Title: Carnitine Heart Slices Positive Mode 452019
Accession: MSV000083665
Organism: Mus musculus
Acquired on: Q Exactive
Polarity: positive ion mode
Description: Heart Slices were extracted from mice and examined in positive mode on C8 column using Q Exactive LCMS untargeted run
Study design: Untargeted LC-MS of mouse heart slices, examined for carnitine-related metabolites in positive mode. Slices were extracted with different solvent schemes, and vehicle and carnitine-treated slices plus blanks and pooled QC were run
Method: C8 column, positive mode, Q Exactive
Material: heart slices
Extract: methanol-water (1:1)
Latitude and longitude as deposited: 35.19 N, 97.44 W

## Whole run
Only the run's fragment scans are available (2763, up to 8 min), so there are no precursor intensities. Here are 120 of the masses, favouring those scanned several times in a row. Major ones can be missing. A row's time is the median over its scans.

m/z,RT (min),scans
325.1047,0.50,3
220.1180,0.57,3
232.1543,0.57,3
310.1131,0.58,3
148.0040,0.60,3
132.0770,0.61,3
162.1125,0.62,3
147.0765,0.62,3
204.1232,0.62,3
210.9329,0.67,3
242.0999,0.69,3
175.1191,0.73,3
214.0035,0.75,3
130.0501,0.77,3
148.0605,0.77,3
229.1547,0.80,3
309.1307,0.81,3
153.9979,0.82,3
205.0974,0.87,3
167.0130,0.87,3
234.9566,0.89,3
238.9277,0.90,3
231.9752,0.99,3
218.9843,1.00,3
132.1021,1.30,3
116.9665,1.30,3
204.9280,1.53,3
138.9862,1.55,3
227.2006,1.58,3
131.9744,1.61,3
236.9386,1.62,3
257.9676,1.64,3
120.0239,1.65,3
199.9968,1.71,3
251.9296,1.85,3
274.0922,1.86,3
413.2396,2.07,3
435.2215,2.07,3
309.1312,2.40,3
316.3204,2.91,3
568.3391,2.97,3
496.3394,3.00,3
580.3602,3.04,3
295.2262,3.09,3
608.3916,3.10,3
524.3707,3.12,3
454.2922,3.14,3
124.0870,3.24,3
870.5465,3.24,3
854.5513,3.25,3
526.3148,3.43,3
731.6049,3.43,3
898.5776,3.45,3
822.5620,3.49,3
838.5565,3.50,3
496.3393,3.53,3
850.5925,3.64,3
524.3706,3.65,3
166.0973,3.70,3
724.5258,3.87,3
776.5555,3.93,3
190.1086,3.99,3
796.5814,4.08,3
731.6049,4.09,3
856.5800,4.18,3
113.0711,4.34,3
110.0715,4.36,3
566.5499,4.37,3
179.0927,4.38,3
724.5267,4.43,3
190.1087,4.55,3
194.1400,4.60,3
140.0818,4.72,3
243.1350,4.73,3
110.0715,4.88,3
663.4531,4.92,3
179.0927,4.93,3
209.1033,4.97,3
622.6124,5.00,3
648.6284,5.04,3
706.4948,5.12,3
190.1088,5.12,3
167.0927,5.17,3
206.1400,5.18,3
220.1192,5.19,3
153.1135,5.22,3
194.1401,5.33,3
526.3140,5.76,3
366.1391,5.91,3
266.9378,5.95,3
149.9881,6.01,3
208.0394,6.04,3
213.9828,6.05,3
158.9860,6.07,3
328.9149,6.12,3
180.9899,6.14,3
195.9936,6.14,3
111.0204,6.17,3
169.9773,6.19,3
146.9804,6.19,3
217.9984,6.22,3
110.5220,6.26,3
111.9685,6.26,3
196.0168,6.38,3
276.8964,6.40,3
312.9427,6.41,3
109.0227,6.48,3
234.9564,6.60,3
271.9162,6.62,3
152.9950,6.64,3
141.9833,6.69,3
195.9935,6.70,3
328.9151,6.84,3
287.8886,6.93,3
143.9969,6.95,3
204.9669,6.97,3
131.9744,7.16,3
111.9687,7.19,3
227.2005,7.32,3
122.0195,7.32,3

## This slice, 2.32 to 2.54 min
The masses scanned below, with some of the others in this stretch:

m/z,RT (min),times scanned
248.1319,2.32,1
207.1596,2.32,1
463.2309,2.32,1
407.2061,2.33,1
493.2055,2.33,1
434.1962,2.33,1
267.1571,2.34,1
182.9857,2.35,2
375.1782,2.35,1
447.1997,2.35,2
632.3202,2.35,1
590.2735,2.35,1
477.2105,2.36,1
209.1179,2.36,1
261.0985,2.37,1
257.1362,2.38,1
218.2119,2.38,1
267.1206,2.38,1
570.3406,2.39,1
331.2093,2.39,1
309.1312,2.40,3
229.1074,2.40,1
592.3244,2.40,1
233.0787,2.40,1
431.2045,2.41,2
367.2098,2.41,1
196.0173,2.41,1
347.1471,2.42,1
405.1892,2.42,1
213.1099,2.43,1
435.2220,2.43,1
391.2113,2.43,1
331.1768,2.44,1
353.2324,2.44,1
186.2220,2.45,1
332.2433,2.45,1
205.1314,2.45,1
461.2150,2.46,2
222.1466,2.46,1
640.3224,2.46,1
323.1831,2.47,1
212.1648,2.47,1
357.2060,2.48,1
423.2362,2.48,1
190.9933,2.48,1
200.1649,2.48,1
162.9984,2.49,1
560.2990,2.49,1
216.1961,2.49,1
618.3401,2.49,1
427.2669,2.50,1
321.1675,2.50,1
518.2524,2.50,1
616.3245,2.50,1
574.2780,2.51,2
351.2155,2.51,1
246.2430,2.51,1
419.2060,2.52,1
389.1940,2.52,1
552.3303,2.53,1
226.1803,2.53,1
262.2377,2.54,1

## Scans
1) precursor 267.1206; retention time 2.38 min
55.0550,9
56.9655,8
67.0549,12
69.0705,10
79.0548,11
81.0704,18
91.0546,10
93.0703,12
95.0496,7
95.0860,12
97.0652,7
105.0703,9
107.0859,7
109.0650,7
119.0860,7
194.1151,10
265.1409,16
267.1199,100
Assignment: Low-mass fragments fit 107.0859 C8H11+, 105.0703 C8H9+, 97.0652 C6H9O+, 95.0860 C7H11+, 95.0496 C6H7O+, 93.0703 C7H9+, 91.0546 C7H7+, 81.0704 C6H9+, 79.0548 C6H7+, 69.0705 C5H9+, 67.0549 C5H7+, 55.0550 C4H7+.

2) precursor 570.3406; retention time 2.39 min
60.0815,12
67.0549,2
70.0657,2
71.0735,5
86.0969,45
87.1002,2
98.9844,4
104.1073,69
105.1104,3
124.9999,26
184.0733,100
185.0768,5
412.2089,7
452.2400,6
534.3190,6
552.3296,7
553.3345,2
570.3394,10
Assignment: Tentatively the lipid LPC 18:1;O3 (C26H52NO10P, [M+H]+). A better scan would help confirm this.
Assigned peaks: 60.0815 C3H10N+ | 86.0969 C5H12N+ | 104.1073 C5H14NO+ | 124.9999 C2H6O4P+ | 184.0733 C5H15NO4P+ | 412.2089 C17H35NO8P+ | 452.2400 C20H39NO8P+ | 534.3190 C26H49NO8P+ (loss of 2 H2O) | 552.3296 C26H51NO9P+ (loss of H2O) | 570.3394 C26H53NO10P+ precursor

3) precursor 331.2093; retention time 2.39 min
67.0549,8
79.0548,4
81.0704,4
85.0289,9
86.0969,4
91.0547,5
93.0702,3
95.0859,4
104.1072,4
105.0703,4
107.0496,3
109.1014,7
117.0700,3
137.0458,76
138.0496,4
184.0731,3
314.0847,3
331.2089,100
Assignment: [M+Na]+ of C15H32O6; a weak lead is PPG (5), CC(O)COC(C)COC(C)COC(C)COC(C)CO or something close to it. Another ion of the same compound would help confirm this.
Assigned peaks: 67.0549 C5H7+ | 79.0548 C6H7+ | 81.0704 C6H9+ | 85.0289 C4H5O2+ | 91.0547 C7H7+ | 95.0859 C7H11+ | 105.0703 C8H9+ | 109.1014 C8H13+ | 137.0458 C4H9O5+ | 331.2089 C15H32NaO6+ precursor

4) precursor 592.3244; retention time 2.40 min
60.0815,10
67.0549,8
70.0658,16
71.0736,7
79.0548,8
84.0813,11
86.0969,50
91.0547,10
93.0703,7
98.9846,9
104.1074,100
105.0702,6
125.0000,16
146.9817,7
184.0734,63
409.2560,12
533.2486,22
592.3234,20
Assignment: Comes out with scan 2, and the two masses fit one molecule, C26H52NO10P, as [M+H]+ there and [M+Na]+ here. Going by this scan only: [M+H]+ of C28H50NO10P; a weak lead is 2-(prostaglandin H2)-glycero-3-phosphocholine, CCCCCC(O)C=CC1C2CC(OO2)C1CC=CCCCC(=O)OC(CO)COP(=O)([O-])OCC[N+](C)(C)C or something close to it. Class: Fatty Acyls.
Assigned peaks: 60.0815 C3H10N+ | 67.0549 C5H7+ | 70.0658 C4H8N+ | 79.0548 C6H7+ | 84.0813 C5H10N+ | 86.0969 C5H12N+ | 91.0547 C7H7+ | 93.0703 C7H9+ | 98.9846 H4O4P+ | 104.1074 C5H14NO+ | 105.0702 C8H9+ | 125.0000 C2H6O4P+ | 184.0734 C5H15NO4P+ | 592.3234 C28H51NO10P+ precursor
Structure candidates for C28H50NO10P [M+H]+, most likely first: 2-(prostaglandin H2)-glycero-3-phosphocholine, CCCCCC(O)C=CC1C2CC(OO2)C1CC=CCCCC(=O)OC(CO)COP(=O)([O-])OCC[N+](C)(C)C, p=0.16 | 2-(prostaglandin E2)-glycero-3-phosphocholine, CCCCCC(O)C=CC1C(O)CC(=O)C1CC=CCCCC(=O)OC(CO)COP(=O)([O-])OCC[N+](C)(C)C, p=0.12 | something else, p=0.72

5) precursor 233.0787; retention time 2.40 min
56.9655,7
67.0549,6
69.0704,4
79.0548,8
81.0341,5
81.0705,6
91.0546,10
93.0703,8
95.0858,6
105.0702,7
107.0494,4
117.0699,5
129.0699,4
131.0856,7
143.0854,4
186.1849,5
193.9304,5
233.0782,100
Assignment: Tentative composition C11H14NaO4+. A better scan would help confirm this.
Assigned peaks: 67.0549 C5H7+ | 69.0704 C5H9+ | 79.0548 C6H7+ | 81.0341 C5H5O+ | 81.0705 C6H9+ | 91.0546 C7H7+ | 93.0703 C7H9+ | 95.0858 C7H11+ | 105.0702 C8H9+ | 107.0494 C7H7O+ | 117.0699 C9H9+ | 129.0699 C10H9+ | 131.0856 C10H11+ | 233.0782 C11H14NaO4+ precursor
Structure candidates for C11H14O4 [M+Na]+, most likely first: Dimethyl carbate, COC(=O)C1C2C=CC(C2)C1C(=O)OC, p=0.18 | something else, p=0.82

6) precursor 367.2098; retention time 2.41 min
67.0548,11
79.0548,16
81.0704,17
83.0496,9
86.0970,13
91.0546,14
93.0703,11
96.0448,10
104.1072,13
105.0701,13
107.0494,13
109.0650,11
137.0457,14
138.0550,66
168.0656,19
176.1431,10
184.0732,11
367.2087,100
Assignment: Low-mass fragments fit 107.0494 C7H7O+, 105.0701 C8H9+, 104.1072 C5H14NO+, 96.0448 C5H6NO+, 93.0703 C7H9+, 91.0546 C7H7+, 86.0970 C5H12N+, 83.0496 C5H7O+, 81.0704 C6H9+, 79.0548 C6H7+, 67.0548 C5H7+.

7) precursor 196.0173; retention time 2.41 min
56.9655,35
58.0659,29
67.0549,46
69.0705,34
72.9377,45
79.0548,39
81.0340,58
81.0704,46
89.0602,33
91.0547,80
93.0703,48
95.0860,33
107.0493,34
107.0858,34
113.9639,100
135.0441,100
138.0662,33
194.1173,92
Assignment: Low-mass fragments fit 91.0547 C7H7+, 81.0340 C5H5O+, 79.0548 C6H7+.

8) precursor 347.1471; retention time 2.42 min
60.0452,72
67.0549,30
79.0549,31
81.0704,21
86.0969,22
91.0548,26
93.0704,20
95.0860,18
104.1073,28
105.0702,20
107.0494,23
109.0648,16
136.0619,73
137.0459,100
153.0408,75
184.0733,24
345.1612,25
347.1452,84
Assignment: Low-mass fragments fit 107.0494 C7H7O+, 105.0702 C8H9+, 104.1073 C5H14NO+, 95.0860 C7H11+, 93.0704 C7H9+, 91.0548 C7H7+, 86.0969 C5H12N+, 81.0704 C6H9+, 79.0549 C6H7+, 67.0549 C5H7+, 60.0452 C2H6NO+.

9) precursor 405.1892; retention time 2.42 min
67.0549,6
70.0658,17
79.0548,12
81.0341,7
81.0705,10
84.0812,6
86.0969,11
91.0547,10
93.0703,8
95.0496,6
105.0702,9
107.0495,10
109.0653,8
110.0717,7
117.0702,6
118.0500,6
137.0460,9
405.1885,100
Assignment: Low-mass fragments fit 118.0500 C4H8NO3+, 117.0702 C9H9+, 110.0717 C5H8N3+, 109.0653 C7H9O+, 107.0495 C7H7O+, 105.0702 C8H9+, 95.0496 C6H7O+, 93.0703 C7H9+, 91.0547 C7H7+, 86.0969 C5H12N+, 84.0812 C5H10N+, 81.0705 C6H9+, 81.0341 C5H5O+, 79.0548 C6H7+, 70.0658 C4H8N+, 67.0549 C5H7+.

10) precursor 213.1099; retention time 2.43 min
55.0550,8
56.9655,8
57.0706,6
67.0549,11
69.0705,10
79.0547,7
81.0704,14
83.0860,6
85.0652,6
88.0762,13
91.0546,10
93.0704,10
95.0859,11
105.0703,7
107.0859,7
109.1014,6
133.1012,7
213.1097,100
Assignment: Low-mass fragments fit 88.0762 C4H10NO+, 85.0652 C5H9O+, 83.0860 C6H11+, 69.0705 C5H9+, 57.0706 C4H9+, 55.0550 C4H7+.

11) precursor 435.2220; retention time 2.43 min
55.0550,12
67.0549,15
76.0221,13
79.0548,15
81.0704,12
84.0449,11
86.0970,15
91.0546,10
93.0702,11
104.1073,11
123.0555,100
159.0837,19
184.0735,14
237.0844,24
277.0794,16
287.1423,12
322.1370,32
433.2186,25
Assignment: Low-mass fragments fit 104.1073 C5H14NO+, 93.0702 C7H9+, 91.0546 C7H7+, 86.0970 C5H12N+, 84.0449 C4H6NO+, 81.0704 C6H9+, 79.0548 C6H7+, 67.0549 C5H7+, 55.0550 C4H7+.

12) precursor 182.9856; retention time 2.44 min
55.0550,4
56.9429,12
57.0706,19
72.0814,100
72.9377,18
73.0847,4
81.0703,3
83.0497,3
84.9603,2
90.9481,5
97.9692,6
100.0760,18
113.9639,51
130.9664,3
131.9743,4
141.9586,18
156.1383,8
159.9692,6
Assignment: Probably not a sample metabolite as such: iron adduct ion, FeC5H7N2O2+.

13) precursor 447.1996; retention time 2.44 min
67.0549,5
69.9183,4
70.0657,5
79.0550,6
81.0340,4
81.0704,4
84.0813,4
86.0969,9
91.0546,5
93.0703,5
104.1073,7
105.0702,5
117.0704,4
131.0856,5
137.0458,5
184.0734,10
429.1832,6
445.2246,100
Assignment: Low-mass fragments fit 104.1073 C5H14NO+, 93.0703 C7H9+, 91.0546 C7H7+, 86.0969 C5H12N+, 79.0550 C6H7+, 70.0657 C4H8N+, 67.0549 C5H7+.

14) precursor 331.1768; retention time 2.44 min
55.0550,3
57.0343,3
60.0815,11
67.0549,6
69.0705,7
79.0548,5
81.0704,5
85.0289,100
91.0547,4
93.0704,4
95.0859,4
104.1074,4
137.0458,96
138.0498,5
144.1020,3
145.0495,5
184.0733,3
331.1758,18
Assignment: Tentative formulas, best first: C17H23N4O3+, score 0.14. Low-mass fragments fit 85.0289 C4H5O2+, 79.0548 C6H7+, 69.0705 C5H9+, 67.0549 C5H7+, 60.0815 C3H10N+.

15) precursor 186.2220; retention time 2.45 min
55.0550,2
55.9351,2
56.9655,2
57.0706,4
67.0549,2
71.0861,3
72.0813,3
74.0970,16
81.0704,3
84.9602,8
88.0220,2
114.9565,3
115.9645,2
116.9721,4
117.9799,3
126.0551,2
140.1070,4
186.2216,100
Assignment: Tentative composition C12H28N+.

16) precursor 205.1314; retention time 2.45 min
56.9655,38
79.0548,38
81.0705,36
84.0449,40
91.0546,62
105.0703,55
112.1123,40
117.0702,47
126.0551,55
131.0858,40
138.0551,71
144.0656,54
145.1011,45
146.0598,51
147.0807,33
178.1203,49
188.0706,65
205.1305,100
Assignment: Tentative composition C10H18N2NaO+. A better scan would help confirm this.
Assigned peaks: 79.0548 C6H7+ | 81.0705 C6H9+ | 84.0449 C4H6NO+ | 91.0546 C7H7+ | 105.0703 C8H9+ | 112.1123 C7H14N+ (loss of C3H4NNaO) | 117.0702 C9H9+ | 131.0858 C10H11+ | 178.1203 C9H17NNaO+ (loss of HCN) | 205.1305 C10H18N2NaO+ precursor

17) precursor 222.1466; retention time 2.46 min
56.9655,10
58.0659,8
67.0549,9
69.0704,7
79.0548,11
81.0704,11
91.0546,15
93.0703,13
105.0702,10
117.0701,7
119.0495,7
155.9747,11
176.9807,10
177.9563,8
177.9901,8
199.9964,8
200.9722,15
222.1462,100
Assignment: Tentative composition C11H21NNaO2+. Another ion of the same compound would help confirm this.
Assigned peaks: 58.0659 C3H8N+ | 67.0549 C5H7+ | 69.0704 C5H9+ | 79.0548 C6H7+ | 81.0704 C6H9+ | 91.0546 C7H7+ | 93.0703 C7H9+ | 105.0702 C8H9+ | 117.0701 C9H9+ | 222.1462 C11H21NNaO2+ precursor

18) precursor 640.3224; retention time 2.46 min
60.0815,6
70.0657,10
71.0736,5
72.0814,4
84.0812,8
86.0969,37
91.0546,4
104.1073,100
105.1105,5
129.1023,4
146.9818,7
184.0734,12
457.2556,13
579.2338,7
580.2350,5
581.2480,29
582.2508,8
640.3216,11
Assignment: Tentatively the lipid PC 22:4;O2 (C30H52NO10P, [M+Na]+). Another ion of the same compound would help confirm this.
Assigned peaks: 60.0815 C3H10N+ | 70.0657 C4H8N+ | 84.0812 C5H10N+ | 86.0969 C5H12N+ | 104.1073 C5H14NO+ | 146.9818 C2H5NaO4P+ | 581.2480 C27H43NaO10P+ (loss of C3H9N) | 640.3216 C30H52NNaO10P+ precursor

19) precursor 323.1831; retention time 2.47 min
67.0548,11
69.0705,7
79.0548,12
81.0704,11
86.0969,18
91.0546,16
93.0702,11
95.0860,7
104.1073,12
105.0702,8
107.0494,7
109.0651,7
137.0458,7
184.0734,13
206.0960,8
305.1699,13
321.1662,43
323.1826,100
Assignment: Low-mass fragments fit 109.0651 C7H9O+, 107.0494 C7H7O+, 105.0702 C8H9+, 104.1073 C5H14NO+, 95.0860 C7H11+, 93.0702 C7H9+, 91.0546 C7H7+, 86.0969 C5H12N+, 81.0704 C6H9+, 79.0548 C6H7+, 69.0705 C5H9+, 67.0548 C5H7+.

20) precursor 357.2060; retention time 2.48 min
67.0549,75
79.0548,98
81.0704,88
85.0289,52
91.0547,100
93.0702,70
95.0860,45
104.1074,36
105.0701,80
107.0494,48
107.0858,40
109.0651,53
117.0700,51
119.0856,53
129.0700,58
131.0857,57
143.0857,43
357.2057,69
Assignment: Low-mass fragments fit 143.0857 C11H11+, 131.0857 C10H11+, 129.0700 C10H9+, 119.0856 C9H11+, 117.0700 C9H9+, 109.0651 C7H9O+, 107.0858 C8H11+, 107.0494 C7H7O+, 105.0701 C8H9+, 104.1074 C5H14NO+, 95.0860 C7H11+, 93.0702 C7H9+, 91.0547 C7H7+, 85.0289 C4H5O2+, 81.0704 C6H9+, 79.0548 C6H7+, 67.0549 C5H7+.

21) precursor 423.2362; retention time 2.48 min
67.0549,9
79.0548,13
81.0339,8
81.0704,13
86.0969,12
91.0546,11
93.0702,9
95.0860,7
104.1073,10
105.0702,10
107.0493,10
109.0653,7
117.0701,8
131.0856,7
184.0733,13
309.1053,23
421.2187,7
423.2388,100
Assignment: Low-mass fragments fit 131.0856 C10H11+, 117.0701 C9H9+, 109.0653 C7H9O+, 105.0702 C8H9+, 104.1073 C5H14NO+, 95.0860 C7H11+, 93.0702 C7H9+, 91.0546 C7H7+, 86.0969 C5H12N+, 81.0704 C6H9+, 81.0339 C5H5O+, 79.0548 C6H7+, 67.0549 C5H7+.

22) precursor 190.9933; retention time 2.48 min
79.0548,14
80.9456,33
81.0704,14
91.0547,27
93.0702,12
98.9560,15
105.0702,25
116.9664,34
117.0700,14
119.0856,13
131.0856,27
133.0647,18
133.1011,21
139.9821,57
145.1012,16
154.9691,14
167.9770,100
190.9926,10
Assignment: Likely inorganic or metal-containing ion. A better scan would help confirm this.

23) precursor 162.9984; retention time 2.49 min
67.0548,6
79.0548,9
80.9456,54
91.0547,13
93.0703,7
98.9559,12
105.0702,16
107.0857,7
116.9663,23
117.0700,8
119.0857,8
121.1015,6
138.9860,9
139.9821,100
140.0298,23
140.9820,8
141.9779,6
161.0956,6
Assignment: Likely inorganic or metal-containing ion. A better scan would help confirm this.

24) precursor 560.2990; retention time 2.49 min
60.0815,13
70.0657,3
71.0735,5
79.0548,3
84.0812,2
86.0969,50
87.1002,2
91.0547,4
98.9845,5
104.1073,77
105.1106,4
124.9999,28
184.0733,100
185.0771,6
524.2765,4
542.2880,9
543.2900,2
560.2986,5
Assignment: Tentative formulas, best first: C27H47NO9P+, score 0.82; C32H43NNaO6+, score 0.09. The first would be C27H46NO9P as [M+H]+. Under C27H47NO9P+: assigned product ions: 542.2880 C27H45NO8P+, 184.0733 C5H15NO4P+, 124.9999 C2H6O4P+, 104.1073 C5H14NO+, 98.9845 H4O4P+, 86.0969 C5H12N+, 60.0815 C3H10N+.

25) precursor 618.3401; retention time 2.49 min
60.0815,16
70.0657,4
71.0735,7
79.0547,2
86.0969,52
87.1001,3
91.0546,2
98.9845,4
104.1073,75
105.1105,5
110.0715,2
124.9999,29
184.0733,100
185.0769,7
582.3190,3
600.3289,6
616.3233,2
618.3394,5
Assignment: Appears at about the same time as scan 18, and together they fit one molecule, C30H52NO10P, as [M+Na]+ there and [M+H]+ here. The ion is then C30H53NO10P+.
Assigned peaks: 60.0815 C3H10N+ | 86.0969 C5H12N+ | 98.9845 H4O4P+ | 104.1073 C5H14NO+ | 124.9999 C2H6O4P+ | 184.0733 C5H15NO4P+ | 600.3289 C30H51NO9P+ (loss of H2O) | 618.3394 C30H53NO10P+ precursor

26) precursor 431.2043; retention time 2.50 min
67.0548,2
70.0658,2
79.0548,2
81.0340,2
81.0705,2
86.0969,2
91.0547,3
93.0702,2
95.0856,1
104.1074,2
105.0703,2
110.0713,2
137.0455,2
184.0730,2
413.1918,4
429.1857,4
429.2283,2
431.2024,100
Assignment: Low-mass fragments fit 110.0713 C5H8N3+, 105.0703 C8H9+, 104.1074 C5H14NO+, 95.0856 C7H11+, 93.0702 C7H9+, 91.0547 C7H7+, 86.0969 C5H12N+, 81.0705 C6H9+, 81.0340 C5H5O+, 79.0548 C6H7+, 70.0658 C4H8N+, 67.0548 C5H7+.

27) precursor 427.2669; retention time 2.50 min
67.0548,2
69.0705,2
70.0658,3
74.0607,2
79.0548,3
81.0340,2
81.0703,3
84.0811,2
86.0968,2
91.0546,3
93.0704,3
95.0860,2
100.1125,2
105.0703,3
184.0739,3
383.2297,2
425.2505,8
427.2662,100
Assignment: Low-mass fragments fit 105.0703 C8H9+, 100.1125 C6H14N+, 95.0860 C7H11+, 93.0704 C7H9+, 91.0546 C7H7+, 86.0968 C5H12N+, 84.0811 C5H10N+, 81.0703 C6H9+, 81.0340 C5H5O+, 79.0548 C6H7+, 74.0607 C3H8NO+, 70.0658 C4H8N+, 69.0705 C5H9+, 67.0548 C5H7+.

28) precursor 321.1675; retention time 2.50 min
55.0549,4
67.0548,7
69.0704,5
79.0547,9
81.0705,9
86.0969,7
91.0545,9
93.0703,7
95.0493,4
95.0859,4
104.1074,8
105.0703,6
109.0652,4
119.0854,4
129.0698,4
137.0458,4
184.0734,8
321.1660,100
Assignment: Low-mass fragments fit 129.0698 C10H9+, 119.0854 C9H11+, 109.0652 C7H9O+, 105.0703 C8H9+, 104.1074 C5H14NO+, 95.0859 C7H11+, 93.0703 C7H9+, 91.0545 C7H7+, 86.0969 C5H12N+, 81.0705 C6H9+, 79.0547 C6H7+, 69.0704 C5H9+, 67.0548 C5H7+, 55.0549 C4H7+.

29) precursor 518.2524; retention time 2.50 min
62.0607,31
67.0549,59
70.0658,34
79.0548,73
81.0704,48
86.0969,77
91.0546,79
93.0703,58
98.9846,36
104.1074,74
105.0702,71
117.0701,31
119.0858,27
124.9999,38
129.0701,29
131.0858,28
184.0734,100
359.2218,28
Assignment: Tentative formulas, best first: C24H41NO9P+, score 0.25. Low-mass fragments fit 131.0858 C10H11+, 129.0701 C10H9+, 119.0858 C9H11+, 117.0701 C9H9+, 105.0702 C8H9+, 104.1074 C5H14NO+, 93.0703 C7H9+, 91.0546 C7H7+, 86.0969 C5H12N+, 81.0704 C6H9+, 79.0548 C6H7+, 70.0658 C4H8N+, 67.0549 C5H7+, 62.0607 C2H8NO+.

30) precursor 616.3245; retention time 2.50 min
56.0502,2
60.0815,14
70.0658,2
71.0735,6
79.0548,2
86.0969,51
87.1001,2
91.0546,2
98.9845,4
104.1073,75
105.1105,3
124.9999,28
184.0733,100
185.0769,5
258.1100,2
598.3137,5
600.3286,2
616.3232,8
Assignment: Tentatively the lipid LPC 22:6;O3 (C30H50NO10P, [M+H]+).
Assigned peaks: 60.0815 C3H10N+ | 86.0969 C5H12N+ | 104.1073 C5H14NO+ | 124.9999 C2H6O4P+ | 184.0733 C5H15NO4P+ | 598.3137 C30H49NO9P+ (loss of H2O) | 616.3232 C30H51NO10P+ precursor

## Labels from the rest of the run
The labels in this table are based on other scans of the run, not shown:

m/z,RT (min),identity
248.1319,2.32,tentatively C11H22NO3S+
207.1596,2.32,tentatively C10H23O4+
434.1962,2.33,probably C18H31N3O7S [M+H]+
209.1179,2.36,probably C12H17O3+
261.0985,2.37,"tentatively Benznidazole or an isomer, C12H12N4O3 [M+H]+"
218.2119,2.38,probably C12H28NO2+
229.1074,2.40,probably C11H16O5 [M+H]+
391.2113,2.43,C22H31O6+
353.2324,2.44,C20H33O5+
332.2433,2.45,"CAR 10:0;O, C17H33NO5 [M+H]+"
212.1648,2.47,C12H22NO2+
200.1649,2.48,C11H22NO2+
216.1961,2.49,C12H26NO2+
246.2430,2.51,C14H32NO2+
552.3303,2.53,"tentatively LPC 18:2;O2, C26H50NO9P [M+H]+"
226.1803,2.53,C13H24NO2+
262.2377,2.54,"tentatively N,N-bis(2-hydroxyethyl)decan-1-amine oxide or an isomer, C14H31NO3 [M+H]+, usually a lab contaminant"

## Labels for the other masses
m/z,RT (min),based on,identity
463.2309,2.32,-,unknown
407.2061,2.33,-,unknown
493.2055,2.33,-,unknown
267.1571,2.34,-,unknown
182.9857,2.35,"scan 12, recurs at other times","probably an iron adduct ion (perhaps background, or a peak's tail)"
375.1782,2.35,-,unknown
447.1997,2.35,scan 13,unknown
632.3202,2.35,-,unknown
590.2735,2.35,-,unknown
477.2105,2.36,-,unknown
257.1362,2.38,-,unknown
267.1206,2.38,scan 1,unknown
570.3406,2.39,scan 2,"tentatively LPC 18:1;O3, C26H52NO10P [M+H]+"
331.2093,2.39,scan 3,"tentatively PPG (5) or an isomer, C15H32O6 [M+Na]+, usually a lab contaminant"
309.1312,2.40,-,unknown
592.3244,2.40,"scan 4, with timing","tentatively 2-(prostaglandin H2)-glycero-3-phosphocholine or an isomer, C28H50NO10P [M+H]+, though it may just be [M+Na]+ of the molecule that gives 570.3406 (tentatively LPC 18:1;O3)"
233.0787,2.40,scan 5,tentatively C11H14NaO4+
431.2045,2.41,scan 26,unknown
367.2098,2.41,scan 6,unknown
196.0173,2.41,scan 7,unknown
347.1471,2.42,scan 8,unknown
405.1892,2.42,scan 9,unknown
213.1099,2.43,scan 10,unknown
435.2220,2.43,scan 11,unknown
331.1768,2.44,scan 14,unknown
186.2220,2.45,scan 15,tentatively C12H28N+
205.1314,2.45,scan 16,tentatively C10H18N2NaO+
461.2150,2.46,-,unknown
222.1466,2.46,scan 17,tentatively C11H21NNaO2+
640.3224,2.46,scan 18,"tentatively PC 22:4;O2, C30H52NO10P [M+Na]+"
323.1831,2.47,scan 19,unknown
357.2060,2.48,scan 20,unknown
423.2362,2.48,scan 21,unknown
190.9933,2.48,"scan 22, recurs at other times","probably an inorganic or metal-containing ion (perhaps background, or a peak's tail)"
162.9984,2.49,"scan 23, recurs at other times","probably an inorganic or metal-containing ion (perhaps background, or a peak's tail)"
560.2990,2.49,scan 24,unknown
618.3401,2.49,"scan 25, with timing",probably [M+H]+ of the molecule that gives 640.3224 (tentatively PC 22:4;O2)
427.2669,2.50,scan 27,unknown
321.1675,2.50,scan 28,unknown
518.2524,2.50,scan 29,unknown
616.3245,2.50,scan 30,"tentatively LPC 22:6;O3, C30H50NO10P [M+H]+"
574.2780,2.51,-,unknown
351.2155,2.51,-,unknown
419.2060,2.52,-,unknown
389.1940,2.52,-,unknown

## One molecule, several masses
- At 2.46 min, 2 masses probably come from one molecule, tentatively PC 22:4;O2 (C30H52NO10P): 640.3224 [M+Na]+ and 618.3401 [M+H]+.